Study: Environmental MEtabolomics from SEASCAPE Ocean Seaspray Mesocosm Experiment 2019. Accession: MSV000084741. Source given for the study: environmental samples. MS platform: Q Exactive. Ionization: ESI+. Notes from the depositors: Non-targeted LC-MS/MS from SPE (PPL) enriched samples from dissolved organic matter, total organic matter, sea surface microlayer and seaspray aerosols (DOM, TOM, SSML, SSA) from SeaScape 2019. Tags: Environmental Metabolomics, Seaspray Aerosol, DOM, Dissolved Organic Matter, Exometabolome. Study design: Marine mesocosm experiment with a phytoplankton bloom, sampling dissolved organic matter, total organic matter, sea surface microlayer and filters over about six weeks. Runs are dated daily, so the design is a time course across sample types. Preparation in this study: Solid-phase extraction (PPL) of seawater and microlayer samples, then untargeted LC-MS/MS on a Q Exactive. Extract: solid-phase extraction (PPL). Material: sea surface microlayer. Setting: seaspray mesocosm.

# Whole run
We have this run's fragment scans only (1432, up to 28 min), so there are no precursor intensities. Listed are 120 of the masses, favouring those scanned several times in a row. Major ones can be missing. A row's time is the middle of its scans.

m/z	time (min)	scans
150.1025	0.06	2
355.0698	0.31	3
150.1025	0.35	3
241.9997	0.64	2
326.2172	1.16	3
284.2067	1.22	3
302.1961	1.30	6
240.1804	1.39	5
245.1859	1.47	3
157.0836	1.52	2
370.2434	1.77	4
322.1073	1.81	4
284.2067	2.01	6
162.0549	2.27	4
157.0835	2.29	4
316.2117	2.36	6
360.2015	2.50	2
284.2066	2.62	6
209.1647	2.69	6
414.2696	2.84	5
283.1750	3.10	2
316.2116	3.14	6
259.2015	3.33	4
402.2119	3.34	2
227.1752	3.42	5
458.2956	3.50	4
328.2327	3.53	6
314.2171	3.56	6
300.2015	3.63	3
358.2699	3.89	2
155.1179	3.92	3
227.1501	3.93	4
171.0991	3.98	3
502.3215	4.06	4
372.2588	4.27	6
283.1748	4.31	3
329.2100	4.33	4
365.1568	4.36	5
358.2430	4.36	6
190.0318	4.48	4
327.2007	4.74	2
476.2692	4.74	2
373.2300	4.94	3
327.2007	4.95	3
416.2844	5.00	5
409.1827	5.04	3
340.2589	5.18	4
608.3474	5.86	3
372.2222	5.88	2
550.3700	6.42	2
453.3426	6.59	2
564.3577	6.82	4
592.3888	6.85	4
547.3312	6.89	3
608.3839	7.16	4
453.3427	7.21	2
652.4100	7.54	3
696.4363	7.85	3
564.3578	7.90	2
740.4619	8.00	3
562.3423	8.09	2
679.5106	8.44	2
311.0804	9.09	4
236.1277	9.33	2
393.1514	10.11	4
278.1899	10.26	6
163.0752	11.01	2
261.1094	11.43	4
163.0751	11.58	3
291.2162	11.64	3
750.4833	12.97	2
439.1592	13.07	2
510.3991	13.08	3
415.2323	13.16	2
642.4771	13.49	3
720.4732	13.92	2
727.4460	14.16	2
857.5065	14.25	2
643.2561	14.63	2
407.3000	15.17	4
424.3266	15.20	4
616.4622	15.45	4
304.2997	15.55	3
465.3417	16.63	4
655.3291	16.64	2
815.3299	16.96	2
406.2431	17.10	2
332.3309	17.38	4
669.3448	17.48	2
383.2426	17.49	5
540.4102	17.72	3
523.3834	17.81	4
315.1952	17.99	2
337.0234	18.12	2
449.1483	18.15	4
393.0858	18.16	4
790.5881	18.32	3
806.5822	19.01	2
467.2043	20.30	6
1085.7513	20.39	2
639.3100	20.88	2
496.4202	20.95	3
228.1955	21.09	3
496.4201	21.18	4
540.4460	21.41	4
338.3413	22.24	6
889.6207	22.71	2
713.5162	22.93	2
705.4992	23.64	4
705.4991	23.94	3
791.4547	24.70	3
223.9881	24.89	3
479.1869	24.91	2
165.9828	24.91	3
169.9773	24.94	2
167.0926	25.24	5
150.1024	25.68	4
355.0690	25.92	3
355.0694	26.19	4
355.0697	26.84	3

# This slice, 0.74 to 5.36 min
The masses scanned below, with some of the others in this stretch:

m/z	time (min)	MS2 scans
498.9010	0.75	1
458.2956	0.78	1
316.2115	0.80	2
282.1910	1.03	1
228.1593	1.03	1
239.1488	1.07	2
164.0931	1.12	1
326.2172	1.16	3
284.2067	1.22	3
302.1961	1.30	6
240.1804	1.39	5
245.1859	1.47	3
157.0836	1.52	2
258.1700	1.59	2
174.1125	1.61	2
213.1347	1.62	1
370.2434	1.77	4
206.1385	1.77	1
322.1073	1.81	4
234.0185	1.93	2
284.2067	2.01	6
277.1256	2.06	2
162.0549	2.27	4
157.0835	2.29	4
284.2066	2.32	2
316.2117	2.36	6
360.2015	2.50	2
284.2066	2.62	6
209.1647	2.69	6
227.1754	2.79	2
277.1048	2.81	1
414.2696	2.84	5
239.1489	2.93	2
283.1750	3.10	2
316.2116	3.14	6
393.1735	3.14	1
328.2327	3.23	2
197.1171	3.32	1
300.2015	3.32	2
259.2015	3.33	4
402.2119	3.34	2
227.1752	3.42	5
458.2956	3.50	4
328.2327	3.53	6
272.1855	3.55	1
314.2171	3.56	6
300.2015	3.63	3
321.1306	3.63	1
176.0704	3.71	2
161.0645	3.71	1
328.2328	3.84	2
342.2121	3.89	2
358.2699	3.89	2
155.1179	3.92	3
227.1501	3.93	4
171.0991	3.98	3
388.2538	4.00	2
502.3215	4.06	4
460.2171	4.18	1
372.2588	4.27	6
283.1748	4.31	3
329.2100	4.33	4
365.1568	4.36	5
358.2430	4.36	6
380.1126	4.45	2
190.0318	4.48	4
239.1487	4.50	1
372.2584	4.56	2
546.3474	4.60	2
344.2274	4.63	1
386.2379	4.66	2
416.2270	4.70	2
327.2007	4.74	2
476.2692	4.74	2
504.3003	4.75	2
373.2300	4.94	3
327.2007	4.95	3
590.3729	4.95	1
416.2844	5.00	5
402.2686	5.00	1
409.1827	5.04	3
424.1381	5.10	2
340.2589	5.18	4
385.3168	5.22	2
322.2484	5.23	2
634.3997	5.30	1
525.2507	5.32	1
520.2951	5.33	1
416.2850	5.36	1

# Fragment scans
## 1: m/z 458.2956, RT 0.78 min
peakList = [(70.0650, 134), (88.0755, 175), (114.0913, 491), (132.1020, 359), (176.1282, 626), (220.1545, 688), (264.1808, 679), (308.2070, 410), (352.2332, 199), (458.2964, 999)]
Ion formula probably C20H44NO10+.
Peak formulas, by exact mass:
458.2964 C20H44NO10+ (precursor)
352.2332 C16H34NO7+
308.2070 C14H30NO6+
264.1808 C12H26NO5+
220.1545 C10H22NO4+
176.1282 C8H18NO3+
132.1020 C6H14NO2+
114.0913 C6H12NO+
88.0755 C4H10NO+
70.0650 C4H8N+

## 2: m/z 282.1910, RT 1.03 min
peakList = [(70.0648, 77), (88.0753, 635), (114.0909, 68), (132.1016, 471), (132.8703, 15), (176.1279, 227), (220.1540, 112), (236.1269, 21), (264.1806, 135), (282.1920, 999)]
Likely formula C12H27NO6 ([M+H]+, ion C12H28NO6+).
Chance of each structure for C12H27NO6 [M+H]+:
OCCOCCOCCOCCN(CCO)CCO 43%
OCCOCCNCCOCCOCCOCCO 10%
OCCNCCOCCOCCOCCOCCO 4%
2-[2-[bis[2-(2-hydroxyethoxy)ethyl]amino]ethoxy]ethanol, OCCOCCN(CCOCCO)CCOCCO 3%
other 40%
Peak formulas, by exact mass:
282.1920 C12H28NO6+ (precursor)
264.1806 C12H26NO5+ (H2O lost)
220.1540 C10H22NO4+ (C2H6O2 lost)
176.1279 C8H18NO3+
132.1016 C6H14NO2+
114.0909 C6H12NO+
88.0753 C4H10NO+
70.0648 C4H8N+

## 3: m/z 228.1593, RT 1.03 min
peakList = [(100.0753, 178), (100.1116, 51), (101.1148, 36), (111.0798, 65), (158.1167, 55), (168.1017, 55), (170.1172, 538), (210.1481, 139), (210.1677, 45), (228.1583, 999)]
The ion is C12H22NO3+.
Peak formulas, by exact mass:
228.1583 C12H22NO3+ (precursor)
210.1481 C12H20NO2+ (H2O lost)
170.1172 C9H16NO2+ (C3H6O lost)
168.1017 C9H14NO2+ (C3H8O lost)
158.1167 C8H16NO2+ (C4H6O lost)
111.0798 C7H11O+
100.1116 C6H14N+
100.0753 C5H10NO+

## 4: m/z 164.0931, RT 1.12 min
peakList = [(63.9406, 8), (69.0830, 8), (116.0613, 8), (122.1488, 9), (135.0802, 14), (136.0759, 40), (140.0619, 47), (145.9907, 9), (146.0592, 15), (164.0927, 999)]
Small ions: 136.0759 C8H10NO+, 135.0802 C9H11O+. Often a marker: 136.0759 (tyrosine immonium); isomers are possible.

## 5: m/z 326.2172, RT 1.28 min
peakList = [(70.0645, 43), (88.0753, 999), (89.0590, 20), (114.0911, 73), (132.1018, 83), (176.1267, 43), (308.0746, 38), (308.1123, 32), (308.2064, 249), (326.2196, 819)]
Losses from the precursor: H2O to 308.2064. Candidate ion formulas, none certain: C14H32NO7+, score 0.82. Top candidate: [M+H]+ of C14H31NO7. Under C14H32NO7+: fragments: 308.2064 C14H30NO6+, 176.1267 C8H18NO3+, 132.1018 C6H14NO2+, 114.0911 C6H12NO+, 88.0753 C4H10NO+, 70.0645 C4H8N+.

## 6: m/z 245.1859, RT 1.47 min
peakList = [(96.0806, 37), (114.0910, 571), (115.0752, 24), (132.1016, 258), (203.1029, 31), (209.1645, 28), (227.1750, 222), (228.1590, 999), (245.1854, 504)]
[M+H]+ of C12H24N2O3, probably N-(6-aminohexanoyl)-6-aminohexanoic acid, NCCCCCC(=O)NCCCCCC(=O)O.
Chance of each structure for C12H24N2O3 [M+H]+:
N-(6-aminohexanoyl)-6-aminohexanoic acid, NCCCCCC(=O)NCCCCCC(=O)O 74%
other 26%
Peak formulas, by exact mass:
245.1854 C12H25N2O3+ (precursor)
228.1590 C12H22NO3+ (NH3 lost)
227.1750 C12H23N2O2+ (H2O lost)
132.1016 C6H14NO2+ from *NCCCCCC(=O)O
114.0910 C6H12NO+ from *C(=O)CCCCCN

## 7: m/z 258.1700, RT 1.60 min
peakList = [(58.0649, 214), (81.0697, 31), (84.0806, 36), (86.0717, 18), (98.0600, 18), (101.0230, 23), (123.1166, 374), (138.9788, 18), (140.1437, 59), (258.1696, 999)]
Likely formula C13H23NO4 ([M+H]+, ion C13H24NO4+).
Chance of each structure for C13H23NO4 [M+H]+:
4-oxo-4-(2,2,6,6-tetramethylpiperidin-4-yl)oxybutanoic acid, CC1(C)CC(OC(=O)CCC(=O)O)CC(C)(C)N1 39%
COC(=O)CC(=O)OC1CC(C)(C)NC(C)(C)C1 7%
other 54%
Peak formulas, by exact mass:
258.1696 C13H24NO4+ (precursor)
140.1437 C9H18N+
123.1166 C9H15+
101.0230 C4H5O3+
98.0600 C5H8NO+
84.0806 C5H10N+
81.0697 C6H9+
58.0649 C3H8N+

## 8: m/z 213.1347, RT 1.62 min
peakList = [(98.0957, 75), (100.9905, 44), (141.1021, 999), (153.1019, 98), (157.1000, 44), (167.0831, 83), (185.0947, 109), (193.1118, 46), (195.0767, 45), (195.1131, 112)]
Small ions: 153.1019 C8H13N2O+, 141.1021 C7H13N2O+, 98.0957 C6H12N+. Candidate ion formulas, none certain: C9H17N4O2+, score 0.09.

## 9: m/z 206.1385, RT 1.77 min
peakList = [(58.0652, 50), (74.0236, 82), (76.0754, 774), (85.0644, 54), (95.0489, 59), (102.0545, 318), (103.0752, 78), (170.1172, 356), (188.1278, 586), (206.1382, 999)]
Dexpanthenol, C9H19NO4, [M+H]+, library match (level 2). SMILES C(O)C(C)(C)C(O)C(=O)NCCCO Regioisomers cannot be ruled out by MS2.
Peak formulas, by exact mass:
206.1382 C9H20NO4+ (precursor)
188.1278 C9H18NO3+ (H2O lost)
170.1172 C9H16NO2+ (2 H2O lost)
103.0752 C5H11O2+ from *C(O)C(C)(C)CO
102.0545 C4H8NO2+ from *C(=O)NCCCO
95.0489 C6H7O+
85.0644 C5H9O+
76.0754 C3H10NO+
74.0236 C2H4NO2+
58.0652 C3H8N+

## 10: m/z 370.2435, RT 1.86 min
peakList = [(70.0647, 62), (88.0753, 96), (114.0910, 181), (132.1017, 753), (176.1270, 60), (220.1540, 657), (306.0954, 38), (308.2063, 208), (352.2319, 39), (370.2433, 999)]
Likely formula C16H35NO8 ([M+H]+, ion C16H36NO8+).
Chance of each structure for C16H35NO8 [M+H]+:
OCCOCCNCCOCCOCCOCCOCCOCCO 19%
OCCOCCOCCOCCNCCOCCOCCOCCO 14%
OCCOCCOCCN(CCOCCO)CCOCCOCCO 12%
OCCOCCOCCOCCN(CCOCCO)CCOCCO (in silico) 3%
other 52%
Peak formulas, by exact mass:
370.2433 C16H36NO8+ (precursor)
352.2319 C16H34NO7+ (H2O lost)
308.2063 C14H30NO6+ (C2H6O2 lost)
220.1540 C10H22NO4+
176.1270 C8H18NO3+
132.1017 C6H14NO2+
114.0910 C6H12NO+
88.0753 C4H10NO+
70.0647 C4H8N+

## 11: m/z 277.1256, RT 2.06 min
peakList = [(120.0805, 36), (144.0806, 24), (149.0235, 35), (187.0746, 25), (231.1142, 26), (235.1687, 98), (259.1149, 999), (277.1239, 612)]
Losses from the precursor: H2O to 259.1149. Candidate ion formulas, none certain: C16H21O2S+, score 0.46.

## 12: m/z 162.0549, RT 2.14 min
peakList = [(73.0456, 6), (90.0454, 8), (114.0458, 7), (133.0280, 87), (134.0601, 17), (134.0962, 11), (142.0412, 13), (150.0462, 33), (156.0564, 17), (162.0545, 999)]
The ion is C9H8NO2+.
Chance of each structure:
2-(methylcarbamoyl)benzoic acid, CNC(=O)c1ccccc1C(=O)O as [M+H-H2O]+ 7%
N-Methylphthalimide, CN1C(=O)c2ccccc2C1=O as [M+H]+ 5%
Hippuric acid, O=C(O)CNC(=O)c1ccccc1 as [M+H-H2O]+ 4%
other 84%
Peak formulas, by exact mass:
162.0545 C9H8NO2+ (precursor)
134.0601 C8H8NO+ (CO lost)
133.0280 C8H5O2+ (CH3N lost)

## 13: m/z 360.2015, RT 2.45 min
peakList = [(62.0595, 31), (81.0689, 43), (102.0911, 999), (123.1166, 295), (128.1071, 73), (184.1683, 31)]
Likely formula C17H29NO7 ([M+H]+, ion C17H30NO7+).
Chance of each structure for C17H29NO7 [M+H]+:
CC1(C)CC(OC(=O)CC(CC(=O)O)C(=O)O)CC(C)(C)N1CCO (in silico) 13%
other 87%
Peak formulas, by exact mass:
128.1071 C7H14NO+
123.1166 C9H15+
102.0911 C5H12NO+
81.0689 C6H9+

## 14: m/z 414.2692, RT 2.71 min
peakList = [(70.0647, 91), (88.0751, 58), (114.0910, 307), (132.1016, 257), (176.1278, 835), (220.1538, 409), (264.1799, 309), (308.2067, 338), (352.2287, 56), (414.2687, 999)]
Likely formula C18H39NO9 ([M+H]+, ion C18H40NO9+).
Chance of each structure for C18H39NO9 [M+H]+:
OCCOCCOCCNCCOCCOCCOCCOCCOCCO 19%
OCCOCCOCCN(CCOCCOCCO)CCOCCOCCO 11%
OCCOCCOCCOCCOCCN(CCOCCO)CCOCCO (in silico) 3%
other 67%
Peak formulas, by exact mass:
414.2687 C18H40NO9+ (precursor)
308.2067 C14H30NO6+
264.1799 C12H26NO5+
220.1538 C10H22NO4+
176.1278 C8H18NO3+
132.1016 C6H14NO2+
114.0910 C6H12NO+
88.0751 C4H10NO+
70.0647 C4H8N+

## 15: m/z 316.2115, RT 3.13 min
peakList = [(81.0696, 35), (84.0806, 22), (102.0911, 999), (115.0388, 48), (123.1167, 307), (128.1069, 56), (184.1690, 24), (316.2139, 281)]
Likely formula C16H29NO5 ([M+H]+, ion C16H30NO5+). Likely class: Fatty Acyls.
Chance of each structure for C16H29NO5 [M+H]+:
COC(=O)CCC(=O)OCCN1C(C)(C)CC(O)CC1(C)C 11%
CC1(C)CC(OC(=O)CCCC(=O)O)CC(C)(C)N1CCO (in silico) 3%
COC(=O)CCC(=O)OC1CC(C)(C)N(CCO)C(C)(C)C1 (in silico) 3%
other 83%
Peak formulas, by exact mass:
316.2139 C16H30NO5+ (precursor)
128.1069 C7H14NO+
123.1167 C9H15+
115.0388 C5H7O3+
102.0911 C5H12NO+

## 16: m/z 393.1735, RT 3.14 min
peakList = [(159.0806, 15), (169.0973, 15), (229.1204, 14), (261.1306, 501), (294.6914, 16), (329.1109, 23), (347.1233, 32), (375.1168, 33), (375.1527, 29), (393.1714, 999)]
Ion formula probably C15H30NaO10+.
Peak formulas, by exact mass:
393.1714 C15H30NaO10+ (precursor)
261.1306 C10H22NaO6+

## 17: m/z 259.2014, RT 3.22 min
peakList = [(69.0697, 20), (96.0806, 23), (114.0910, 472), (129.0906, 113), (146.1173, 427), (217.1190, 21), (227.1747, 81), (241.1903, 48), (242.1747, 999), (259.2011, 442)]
Likely formula C13H26N2O3 ([M+H]+, ion C13H27N2O3+). Likely class: Fatty Acyls.
Chance of each structure for C13H26N2O3 [M+H]+:
methyl 6-(6-aminohexanoylamino)hexanoate, COC(=O)CCCCCNC(=O)CCCCCN (in silico) 21%
other 79%
Peak formulas, by exact mass:
259.2011 C13H27N2O3+ (precursor)
242.1747 C13H24NO3+ (NH3 lost)
241.1903 C13H25N2O2+ (H2O lost)
227.1747 C12H23N2O2+ (CH4O lost)
146.1173 C7H16NO2+
129.0906 C7H13O2+
114.0910 C6H12NO+

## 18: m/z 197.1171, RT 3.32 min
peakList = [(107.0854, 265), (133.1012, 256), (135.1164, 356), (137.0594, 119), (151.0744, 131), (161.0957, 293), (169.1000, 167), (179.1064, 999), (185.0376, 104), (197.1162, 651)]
Tentatively Loliolide, CC1(C)CC(O)CC2(C)OC(=O)C=C12 or a related isomer (C11H16O3, [M+H]+).
Chance of each structure for C11H16O3 [M+H]+:
Loliolide, CC1(C)CC(O)CC2(C)OC(=O)C=C12 41%
other 59%
Peak formulas, by exact mass:
197.1162 C11H17O3+ (precursor)
179.1064 C11H15O2+ (H2O lost)
161.0957 C11H13O+ (2 H2O lost)
151.0744 C9H11O2+ (C2H6O lost)
137.0594 C8H9O2+ (C3H8O lost)
135.1164 C10H15+ (CH2O3 lost)
133.1012 C10H13+ (CH2O2 + H2O lost)
107.0854 C8H11+ (C3H6O3 lost)

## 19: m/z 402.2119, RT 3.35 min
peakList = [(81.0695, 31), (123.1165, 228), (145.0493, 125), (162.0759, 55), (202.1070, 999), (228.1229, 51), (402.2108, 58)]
Likely formula C19H31NO8 ([M+H]+, ion C19H32NO8+).
Chance of each structure for C19H31NO8 [M+H]+:
CC1(C)CC(OC(=O)CCC(=O)O)CC(C)(C)N1CCOC(=O)CCC(=O)O (in silico) 22%
other 78%
Peak formulas, by exact mass:
402.2108 C19H32NO8+ (precursor)
228.1229 C11H18NO4+
202.1070 C9H16NO4+
162.0759 C6H12NO4+
145.0493 C6H9O4+
123.1165 C9H15+

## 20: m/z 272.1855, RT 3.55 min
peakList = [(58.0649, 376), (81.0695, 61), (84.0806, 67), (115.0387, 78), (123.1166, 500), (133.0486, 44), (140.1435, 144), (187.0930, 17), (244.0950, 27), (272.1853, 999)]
Likely formula C14H25NO4 ([M+H]+, ion C14H26NO4+). Likely class: Fatty Acyls.
Chance of each structure for C14H25NO4 [M+H]+:
COC(=O)CCC(=O)OC1CC(C)(C)NC(C)(C)C1 25%
CC1(C)CC(OC(=O)CCCC(=O)O)CC(C)(C)N1 23%
CC(CC(=O)OC1CC(C)(C)NC(C)(C)C1)C(=O)O 4%
other 48%
Peak formulas, by exact mass:
272.1853 C14H26NO4+ (precursor)
140.1435 C9H18N+
133.0486 C5H9O4+
123.1166 C9H15+
115.0387 C5H7O3+
84.0806 C5H10N+
81.0695 C6H9+
58.0649 C3H8N+

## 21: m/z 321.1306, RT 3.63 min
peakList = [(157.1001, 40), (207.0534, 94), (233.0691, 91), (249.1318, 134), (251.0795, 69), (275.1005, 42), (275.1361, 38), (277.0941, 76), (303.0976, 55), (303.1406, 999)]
The ion is C12H26KO7+. Another ion of the same compound would help confirm this. Much of the strong signal is not assigned to this ion.

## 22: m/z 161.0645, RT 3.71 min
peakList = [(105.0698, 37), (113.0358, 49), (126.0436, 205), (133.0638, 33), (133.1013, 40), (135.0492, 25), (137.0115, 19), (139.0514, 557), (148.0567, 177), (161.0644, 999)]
Unassigned.

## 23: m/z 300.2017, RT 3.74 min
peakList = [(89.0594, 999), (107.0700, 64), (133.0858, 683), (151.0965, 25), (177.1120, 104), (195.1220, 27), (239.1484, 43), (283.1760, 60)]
Best structure, with high confidence: Hexaethylene glycol, OCCOCCOCCOCCOCCOCCO (C12H26O7, [M+NH4]+).
Chance of each structure for C12H26O7 [M+NH4]+:
Hexaethylene glycol, OCCOCCOCCOCCOCCOCCO 94%
other 6%
Peak formulas, by exact mass:
239.1484 C10H23O6+ from *OCCOCCOCCOCCOCCO
133.0858 C6H13O3+ from *CCOCCOCCO
107.0700 C4H11O3+ from *OCCOCCO
89.0594 C4H9O2+ from *CCOCCO

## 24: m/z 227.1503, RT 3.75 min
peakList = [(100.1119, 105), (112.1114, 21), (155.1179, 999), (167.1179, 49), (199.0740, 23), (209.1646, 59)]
Small ions: 155.1179 C8H15N2O+, 100.1119 C6H14N+. Candidate ion formulas, none certain: C10H19N4O2+, score 0.50.

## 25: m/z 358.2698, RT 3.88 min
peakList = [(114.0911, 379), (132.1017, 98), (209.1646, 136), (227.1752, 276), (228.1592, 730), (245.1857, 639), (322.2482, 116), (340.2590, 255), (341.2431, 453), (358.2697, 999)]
[M+H]+ of C18H35N3O4, probably 6-[6-(6-aminohexanoylamino)hexanoylamino]hexanoic acid, NCCCCCC(=O)NCCCCCC(=O)NCCCCCC(=O)O.
Chance of each structure for C18H35N3O4 [M+H]+:
6-[6-(6-aminohexanoylamino)hexanoylamino]hexanoic acid, NCCCCCC(=O)NCCCCCC(=O)NCCCCCC(=O)O 70%
other 30%
Peak formulas, by exact mass:
358.2697 C18H36N3O4+ (precursor)
341.2431 C18H33N2O4+ (NH3 lost)
340.2590 C18H34N3O3+ (H2O lost)
322.2482 C18H32N3O2+ (2 H2O lost)
245.1857 C12H25N2O3+ from *NCCCCCC(=O)NCCCCCC(=O)O
228.1592 C12H22NO3+ from *CCCCCC(=O)NCCCCCC(=O)O
227.1752 C12H23N2O2+ from *C(=O)CCCCCNC(=O)CCCCCN
209.1646 C12H21N2O+
132.1017 C6H14NO2+ from *NCCCCCC(=O)O
114.0911 C6H12NO+ from *C(=O)CCCCCN

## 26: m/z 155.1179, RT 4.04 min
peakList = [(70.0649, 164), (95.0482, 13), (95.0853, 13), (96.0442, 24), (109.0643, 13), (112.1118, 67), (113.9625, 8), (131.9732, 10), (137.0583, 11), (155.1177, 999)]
Likely formula C8H14N2O ([M+H]+, ion C8H15N2O+).
Peak formulas, by exact mass:
155.1177 C8H15N2O+ (precursor)
112.1118 C7H14N+ (HNCO lost)
109.0643 C7H9O+ (CH6N2 lost)
96.0442 C5H6NO+ (C3H9N lost)
95.0853 C7H11+ (CH4N2O lost)
95.0482 C6H7O+ (C2H8N2 lost)
70.0649 C4H8N+ (C4H7NO lost)

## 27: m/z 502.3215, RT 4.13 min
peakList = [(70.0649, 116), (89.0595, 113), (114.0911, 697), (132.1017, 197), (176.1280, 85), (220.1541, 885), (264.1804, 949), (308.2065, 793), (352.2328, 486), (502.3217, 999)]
Ion formula probably C22H48NO11+.
Chance of each structure for C22H47NO11 [M+H]+:
OCCOCCOCCOCCNCCOCCOCCOCCOCCOCCOCCO 9%
OCCOCCOCCOCCOCCNCCOCCOCCOCCOCCOCCO 7%
OCCOCCOCCOCCOCCN(CCO)CCOCCOCCOCCOCCO (in silico) 3%
OCCOCCOCCOCCN(CCOCCOCCO)CCOCCOCCOCCO (in silico) 3%
other 78%
Peak formulas, by exact mass:
502.3217 C22H48NO11+ (precursor)
352.2328 C16H34NO7+
308.2065 C14H30NO6+
264.1804 C12H26NO5+
220.1541 C10H22NO4+
176.1280 C8H18NO3+
132.1017 C6H14NO2+
114.0911 C6H12NO+
89.0595 C4H9O2+
70.0649 C4H8N+

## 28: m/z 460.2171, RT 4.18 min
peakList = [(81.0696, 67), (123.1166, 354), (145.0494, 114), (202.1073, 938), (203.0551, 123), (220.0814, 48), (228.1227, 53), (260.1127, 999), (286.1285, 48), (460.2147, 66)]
Ion formula probably C21H34NO10+.
Chance of each structure for C21H33NO10 [M+H]+:
CC1(C)CC(OC(=O)CCC(=O)O)CC(C)(C)N1CCOC(=O)CCC(=O)OCC(=O)O (in silico) 11%
other 89%
Peak formulas, by exact mass:
460.2147 C21H34NO10+ (precursor)
286.1285 C13H20NO6+
260.1127 C11H18NO6+
228.1227 C11H18NO4+
220.0814 C8H14NO6+
203.0551 C8H11O6+
202.1073 C9H16NO4+
145.0494 C6H9O4+
123.1166 C9H15+
81.0696 C6H9+

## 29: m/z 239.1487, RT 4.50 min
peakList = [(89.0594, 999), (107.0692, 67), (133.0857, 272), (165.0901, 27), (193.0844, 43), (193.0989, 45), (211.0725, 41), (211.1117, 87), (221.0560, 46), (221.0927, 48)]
Tentatively pentaethylene glycol, OCCOCCOCCOCCOCCO or a related isomer (C10H22O6, [M+H]+). A better scan would help confirm this.
Chance of each structure for C10H22O6 [M+H]+:
pentaethylene glycol, OCCOCCOCCOCCOCCO 38%
2-[2-[1-[2-(2-hydroxyethoxy)ethoxy]ethoxy]ethoxy]ethanol, CC(OCCOCCO)OCCOCCO 3%
other 59%
Peak formulas, by exact mass:
133.0857 C6H13O3+
107.0692 C4H11O3+
89.0594 C4H9O2+

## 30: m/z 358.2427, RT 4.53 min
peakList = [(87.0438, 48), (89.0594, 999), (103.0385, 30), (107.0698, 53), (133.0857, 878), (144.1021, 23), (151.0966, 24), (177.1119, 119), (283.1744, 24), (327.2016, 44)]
Likely formula C15H32O8 ([M+NH4]+, ion C15H36NO8+). Likely class: Organooxygen compounds.
Peak formulas, by exact mass:
327.2016 C14H31O8+ (CH5N lost)
177.1119 C8H17O4+
133.0857 C6H13O3+
107.0698 C4H11O3+
89.0594 C4H9O2+
87.0438 C4H7O2+

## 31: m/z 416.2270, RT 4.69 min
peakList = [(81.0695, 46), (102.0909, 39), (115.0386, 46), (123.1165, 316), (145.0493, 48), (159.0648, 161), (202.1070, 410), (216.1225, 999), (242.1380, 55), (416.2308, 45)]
The ion is C20H34NO8+.
Peak formulas, by exact mass:
416.2308 C20H34NO8+ (precursor)
242.1380 C12H20NO4+
216.1225 C10H18NO4+
202.1070 C9H16NO4+
159.0648 C7H11O4+
145.0493 C6H9O4+
123.1165 C9H15+
115.0386 C5H7O3+
81.0695 C6H9+

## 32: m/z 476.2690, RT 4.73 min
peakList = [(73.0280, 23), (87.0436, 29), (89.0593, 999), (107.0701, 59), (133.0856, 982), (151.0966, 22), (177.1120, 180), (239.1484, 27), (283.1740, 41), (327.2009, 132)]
Likely formula C19H38O12 ([M+NH4]+, ion C19H42NO12+).
Chance of each structure for C19H38O12 [M+NH4]+:
OCCOCCOCCOCCOCCOCCOCCOC1OCC(O)C(O)C1O (in silico) 14%
OCCOCCOCCOCCOCCOCCOCCOC1OC(CO)C(O)C1O (in silico) 3%
other 83%
Peak formulas, by exact mass:
327.2009 C14H31O8+
283.1740 C12H27O7+
177.1120 C8H17O4+
133.0856 C6H13O3+
107.0701 C4H11O3+
89.0593 C4H9O2+

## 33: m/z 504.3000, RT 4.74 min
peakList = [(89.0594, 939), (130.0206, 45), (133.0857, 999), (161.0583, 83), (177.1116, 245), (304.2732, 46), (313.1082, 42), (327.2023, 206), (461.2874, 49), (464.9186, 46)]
Small ions: 133.0857 C6H13O3+, 89.0594 C4H9O2+. Often a marker: 133.0857 (polyethylene glycol unit), 89.0594 (polyethylene glycol unit); isomers are possible.

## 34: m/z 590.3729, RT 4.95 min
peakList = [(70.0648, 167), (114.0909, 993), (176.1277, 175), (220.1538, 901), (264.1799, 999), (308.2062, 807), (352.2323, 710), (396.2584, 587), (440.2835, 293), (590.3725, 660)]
Ion formula probably C26H56NO13+.
Chance of each structure for C26H55NO13 [M+H]+:
OCCOCCOCCOCCOCCOCCNCCOCCOCCOCCOCCOCCOCCO 6%
NCCOCCOCCOCCOCCOCCOCCOCCOCCOCCOCCOCCOCCO 5%
other 89%
Peak formulas, by exact mass:
590.3725 C26H56NO13+ (precursor)
440.2835 C20H42NO9+
396.2584 C18H38NO8+
352.2323 C16H34NO7+
308.2062 C14H30NO6+
264.1799 C12H26NO5+
220.1538 C10H22NO4+
176.1277 C8H18NO3+
114.0909 C6H12NO+
70.0648 C4H8N+

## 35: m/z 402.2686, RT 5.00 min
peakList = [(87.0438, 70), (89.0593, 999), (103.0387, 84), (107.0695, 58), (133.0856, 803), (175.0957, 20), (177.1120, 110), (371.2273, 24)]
Likely formula C17H36O9 ([M+NH4]+, ion C17H40NO9+).
Chance of each structure for C17H36O9 [M+NH4]+:
COCCOCCOCCOCCOCCOCCOCCOCCO 23%
OCCOCCOCCOCCCOCCOCCOCCOCCO (in silico) 6%
OCCOCCOCCCOCCOCCOCCOCCOCCO (in silico) 3%
other 68%
Peak formulas, by exact mass:
177.1120 C8H17O4+
133.0856 C6H13O3+
107.0695 C4H11O3+
103.0387 C4H7O3+
89.0593 C4H9O2+
87.0438 C4H7O2+

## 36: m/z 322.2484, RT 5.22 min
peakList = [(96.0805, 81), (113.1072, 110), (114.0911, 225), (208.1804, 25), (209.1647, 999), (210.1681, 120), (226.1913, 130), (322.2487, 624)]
Ion formula probably C18H32N3O2+.
Peak formulas, by exact mass:
322.2487 C18H32N3O2+ (precursor)
226.1913 C12H24N3O+ (C6H8O lost)
209.1647 C12H21N2O+
114.0911 C6H12NO+
113.1072 C6H13N2+
96.0805 C6H10N+

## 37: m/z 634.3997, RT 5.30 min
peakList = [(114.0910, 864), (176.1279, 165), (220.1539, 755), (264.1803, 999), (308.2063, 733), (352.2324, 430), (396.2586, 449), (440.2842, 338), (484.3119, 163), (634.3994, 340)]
Ion formula probably C28H60NO14+.
Chance of each structure for C28H59NO14 [M+H]+:
NCCOCCOCCOCCOCCOCCOCCOCCOCCOCCOCCOCCOCCOCCO 6%
OCCOCCOCCOCCOCCOCCOCCNCCOCCOCCOCCOCCOCCOCCO 6%
OCCOCCOCCOCCOCCOCCNCCOCCOCCOCCOCCOCCOCCOCCO 5%
other 83%
Peak formulas, by exact mass:
634.3994 C28H60NO14+ (precursor)
484.3119 C22H46NO10+
440.2842 C20H42NO9+
396.2586 C18H38NO8+
352.2324 C16H34NO7+
308.2063 C14H30NO6+
264.1803 C12H26NO5+
220.1539 C10H22NO4+
176.1279 C8H18NO3+
114.0910 C6H12NO+

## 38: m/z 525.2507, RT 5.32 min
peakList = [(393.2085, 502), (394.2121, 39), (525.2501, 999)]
Likely formula C21H42O13 ([M+Na]+, ion C21H42NaO13+). Another ion of the same compound would help confirm this.
Peak formulas, by exact mass:
525.2501 C21H42NaO13+ (precursor)
393.2085 C16H34NaO9+

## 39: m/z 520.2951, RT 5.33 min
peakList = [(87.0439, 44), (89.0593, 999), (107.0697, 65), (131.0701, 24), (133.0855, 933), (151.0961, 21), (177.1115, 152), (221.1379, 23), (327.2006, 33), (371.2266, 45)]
Appears at about the same time as scan 38, and together they fit one molecule, C21H42O13, as [M+Na]+ there and [M+NH4]+ here. That would make the ion C21H46NO13+.
Chance of each structure for C21H42O13 [M+NH4]+:
OCCOCCOCCOCCOCCOCCOCCOCCOC1OCC(O)C(O)C1O (in silico) 10%
OCCOCCOCCOCCOCCOCCOCCOCCOC1OC(CO)C(O)C1O (in silico) 5%
other 85%
Peak formulas, by exact mass:
371.2266 C16H35O9+
177.1115 C8H17O4+
133.0855 C6H13O3+
107.0697 C4H11O3+
89.0593 C4H9O2+
87.0439 C4H7O2+

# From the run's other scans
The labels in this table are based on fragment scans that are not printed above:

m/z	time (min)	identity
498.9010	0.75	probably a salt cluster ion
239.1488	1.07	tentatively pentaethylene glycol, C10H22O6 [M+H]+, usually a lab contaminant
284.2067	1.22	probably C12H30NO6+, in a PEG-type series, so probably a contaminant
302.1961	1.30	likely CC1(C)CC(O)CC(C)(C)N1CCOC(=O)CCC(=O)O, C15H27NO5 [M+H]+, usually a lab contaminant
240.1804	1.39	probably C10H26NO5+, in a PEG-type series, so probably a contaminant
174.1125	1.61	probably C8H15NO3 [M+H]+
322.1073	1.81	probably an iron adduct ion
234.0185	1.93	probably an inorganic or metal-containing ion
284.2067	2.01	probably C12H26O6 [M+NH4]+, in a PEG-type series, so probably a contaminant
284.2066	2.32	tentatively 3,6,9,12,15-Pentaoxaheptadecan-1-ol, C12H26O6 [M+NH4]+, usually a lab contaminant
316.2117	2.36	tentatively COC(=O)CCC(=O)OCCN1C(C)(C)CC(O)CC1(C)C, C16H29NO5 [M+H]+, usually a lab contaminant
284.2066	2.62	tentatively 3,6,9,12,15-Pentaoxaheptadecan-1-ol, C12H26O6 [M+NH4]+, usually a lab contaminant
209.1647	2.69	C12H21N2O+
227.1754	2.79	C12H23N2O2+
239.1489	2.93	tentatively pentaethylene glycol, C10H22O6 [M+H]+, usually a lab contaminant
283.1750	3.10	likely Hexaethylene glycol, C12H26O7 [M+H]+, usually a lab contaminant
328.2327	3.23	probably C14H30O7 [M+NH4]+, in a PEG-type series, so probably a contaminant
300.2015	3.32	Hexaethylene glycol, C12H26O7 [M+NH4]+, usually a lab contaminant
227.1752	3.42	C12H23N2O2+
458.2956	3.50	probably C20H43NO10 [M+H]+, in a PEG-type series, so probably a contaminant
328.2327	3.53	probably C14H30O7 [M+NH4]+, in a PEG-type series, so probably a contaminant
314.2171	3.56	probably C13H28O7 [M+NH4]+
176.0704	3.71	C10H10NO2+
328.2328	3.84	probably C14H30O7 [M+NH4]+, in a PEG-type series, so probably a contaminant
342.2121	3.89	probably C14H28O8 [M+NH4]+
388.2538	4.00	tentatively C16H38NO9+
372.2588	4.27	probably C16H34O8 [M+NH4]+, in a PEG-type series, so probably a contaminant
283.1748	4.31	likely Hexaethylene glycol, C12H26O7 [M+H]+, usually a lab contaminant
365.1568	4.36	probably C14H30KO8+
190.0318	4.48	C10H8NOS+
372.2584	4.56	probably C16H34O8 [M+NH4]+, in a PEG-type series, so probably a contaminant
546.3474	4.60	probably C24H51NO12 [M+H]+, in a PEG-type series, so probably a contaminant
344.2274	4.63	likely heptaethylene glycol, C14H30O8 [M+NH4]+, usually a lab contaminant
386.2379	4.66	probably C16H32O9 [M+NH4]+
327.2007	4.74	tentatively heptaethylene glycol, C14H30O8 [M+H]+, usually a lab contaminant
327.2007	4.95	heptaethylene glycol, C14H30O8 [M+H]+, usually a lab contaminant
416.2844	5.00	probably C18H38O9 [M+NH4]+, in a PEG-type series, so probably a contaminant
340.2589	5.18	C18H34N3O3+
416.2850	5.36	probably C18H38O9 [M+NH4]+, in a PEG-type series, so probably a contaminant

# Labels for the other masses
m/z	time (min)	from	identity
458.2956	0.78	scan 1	tentatively C20H44NO10+
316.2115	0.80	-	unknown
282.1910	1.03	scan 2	probably C12H27NO6 [M+H]+
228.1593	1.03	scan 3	C12H22NO3+
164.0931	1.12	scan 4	unknown
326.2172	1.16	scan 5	unknown
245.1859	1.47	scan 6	likely N-(6-aminohexanoyl)-6-aminohexanoic acid, C12H24N2O3 [M+H]+, usually a lab contaminant
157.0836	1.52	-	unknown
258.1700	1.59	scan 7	probably C13H23NO4 [M+H]+
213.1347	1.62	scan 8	unknown
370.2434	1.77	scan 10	probably C16H35NO8 [M+H]+
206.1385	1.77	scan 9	putatively Dexpanthenol, C9H19NO4 [M+H]+
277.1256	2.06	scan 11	unknown
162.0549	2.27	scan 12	C9H8NO2+
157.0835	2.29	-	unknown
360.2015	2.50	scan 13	probably C17H29NO7 [M+H]+
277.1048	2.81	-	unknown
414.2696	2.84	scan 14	probably C18H39NO9 [M+H]+, in a PEG-type series, so probably a contaminant
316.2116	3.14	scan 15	probably C16H29NO5 [M+H]+
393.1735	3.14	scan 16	tentatively C15H30NaO10+
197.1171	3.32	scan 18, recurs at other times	tentatively Loliolide or an isomer, C11H16O3 [M+H]+ (perhaps background, or a peak's tail)
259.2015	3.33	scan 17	probably C13H26N2O3 [M+H]+
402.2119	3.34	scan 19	probably C19H31NO8 [M+H]+
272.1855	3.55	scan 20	probably C14H25NO4 [M+H]+
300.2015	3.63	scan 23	Hexaethylene glycol, C12H26O7 [M+NH4]+, usually a lab contaminant
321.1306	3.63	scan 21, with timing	probably [M+K]+ of the molecule that gives 300.2015 (Hexaethylene glycol), usually a lab contaminant
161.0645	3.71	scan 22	unknown
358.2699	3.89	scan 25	likely 6-[6-(6-aminohexanoylamino)hexanoylamino]hexanoic acid, C18H35N3O4 [M+H]+, usually a lab contaminant
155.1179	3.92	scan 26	probably C8H14N2O [M+H]+
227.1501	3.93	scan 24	unknown
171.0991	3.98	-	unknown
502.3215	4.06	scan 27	tentatively C22H48NO11+, in a PEG-type series, so probably a contaminant
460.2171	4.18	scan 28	tentatively C21H34NO10+
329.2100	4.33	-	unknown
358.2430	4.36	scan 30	probably C15H32O8 [M+NH4]+
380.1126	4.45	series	likely a PEG-type polymer or detergent, one of a series with steps of C2H4O
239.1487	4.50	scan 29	tentatively pentaethylene glycol or an isomer, C10H22O6 [M+H]+, usually a lab contaminant
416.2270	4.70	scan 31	C20H34NO8+
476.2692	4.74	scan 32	probably C19H38O12 [M+NH4]+
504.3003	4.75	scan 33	unknown
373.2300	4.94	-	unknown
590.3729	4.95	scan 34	tentatively C26H56NO13+, in a PEG-type series, so probably a contaminant
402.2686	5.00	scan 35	probably C17H36O9 [M+NH4]+
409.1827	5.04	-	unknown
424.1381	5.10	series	likely a PEG-type polymer or detergent, one of a series with steps of C2H4O
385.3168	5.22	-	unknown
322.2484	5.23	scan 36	tentatively C18H32N3O2+
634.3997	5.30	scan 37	tentatively C28H60NO14+, in a PEG-type series, so probably a contaminant
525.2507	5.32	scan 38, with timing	probably [M+Na]+ of the molecule that gives 520.2951 (C21H42O13)
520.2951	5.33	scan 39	probably C21H42O13 [M+NH4]+

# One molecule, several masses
- At 3.63 min, 2 masses probably come from one molecule, Hexaethylene glycol (C12H26O7), usually a lab contaminant: 300.2015 [M+NH4]+ and 321.1306 [M+K]+.
- At 5.33 min, 2 masses probably come from one molecule, C21H42O13: 520.2951 [M+NH4]+ and 525.2507 [M+Na]+.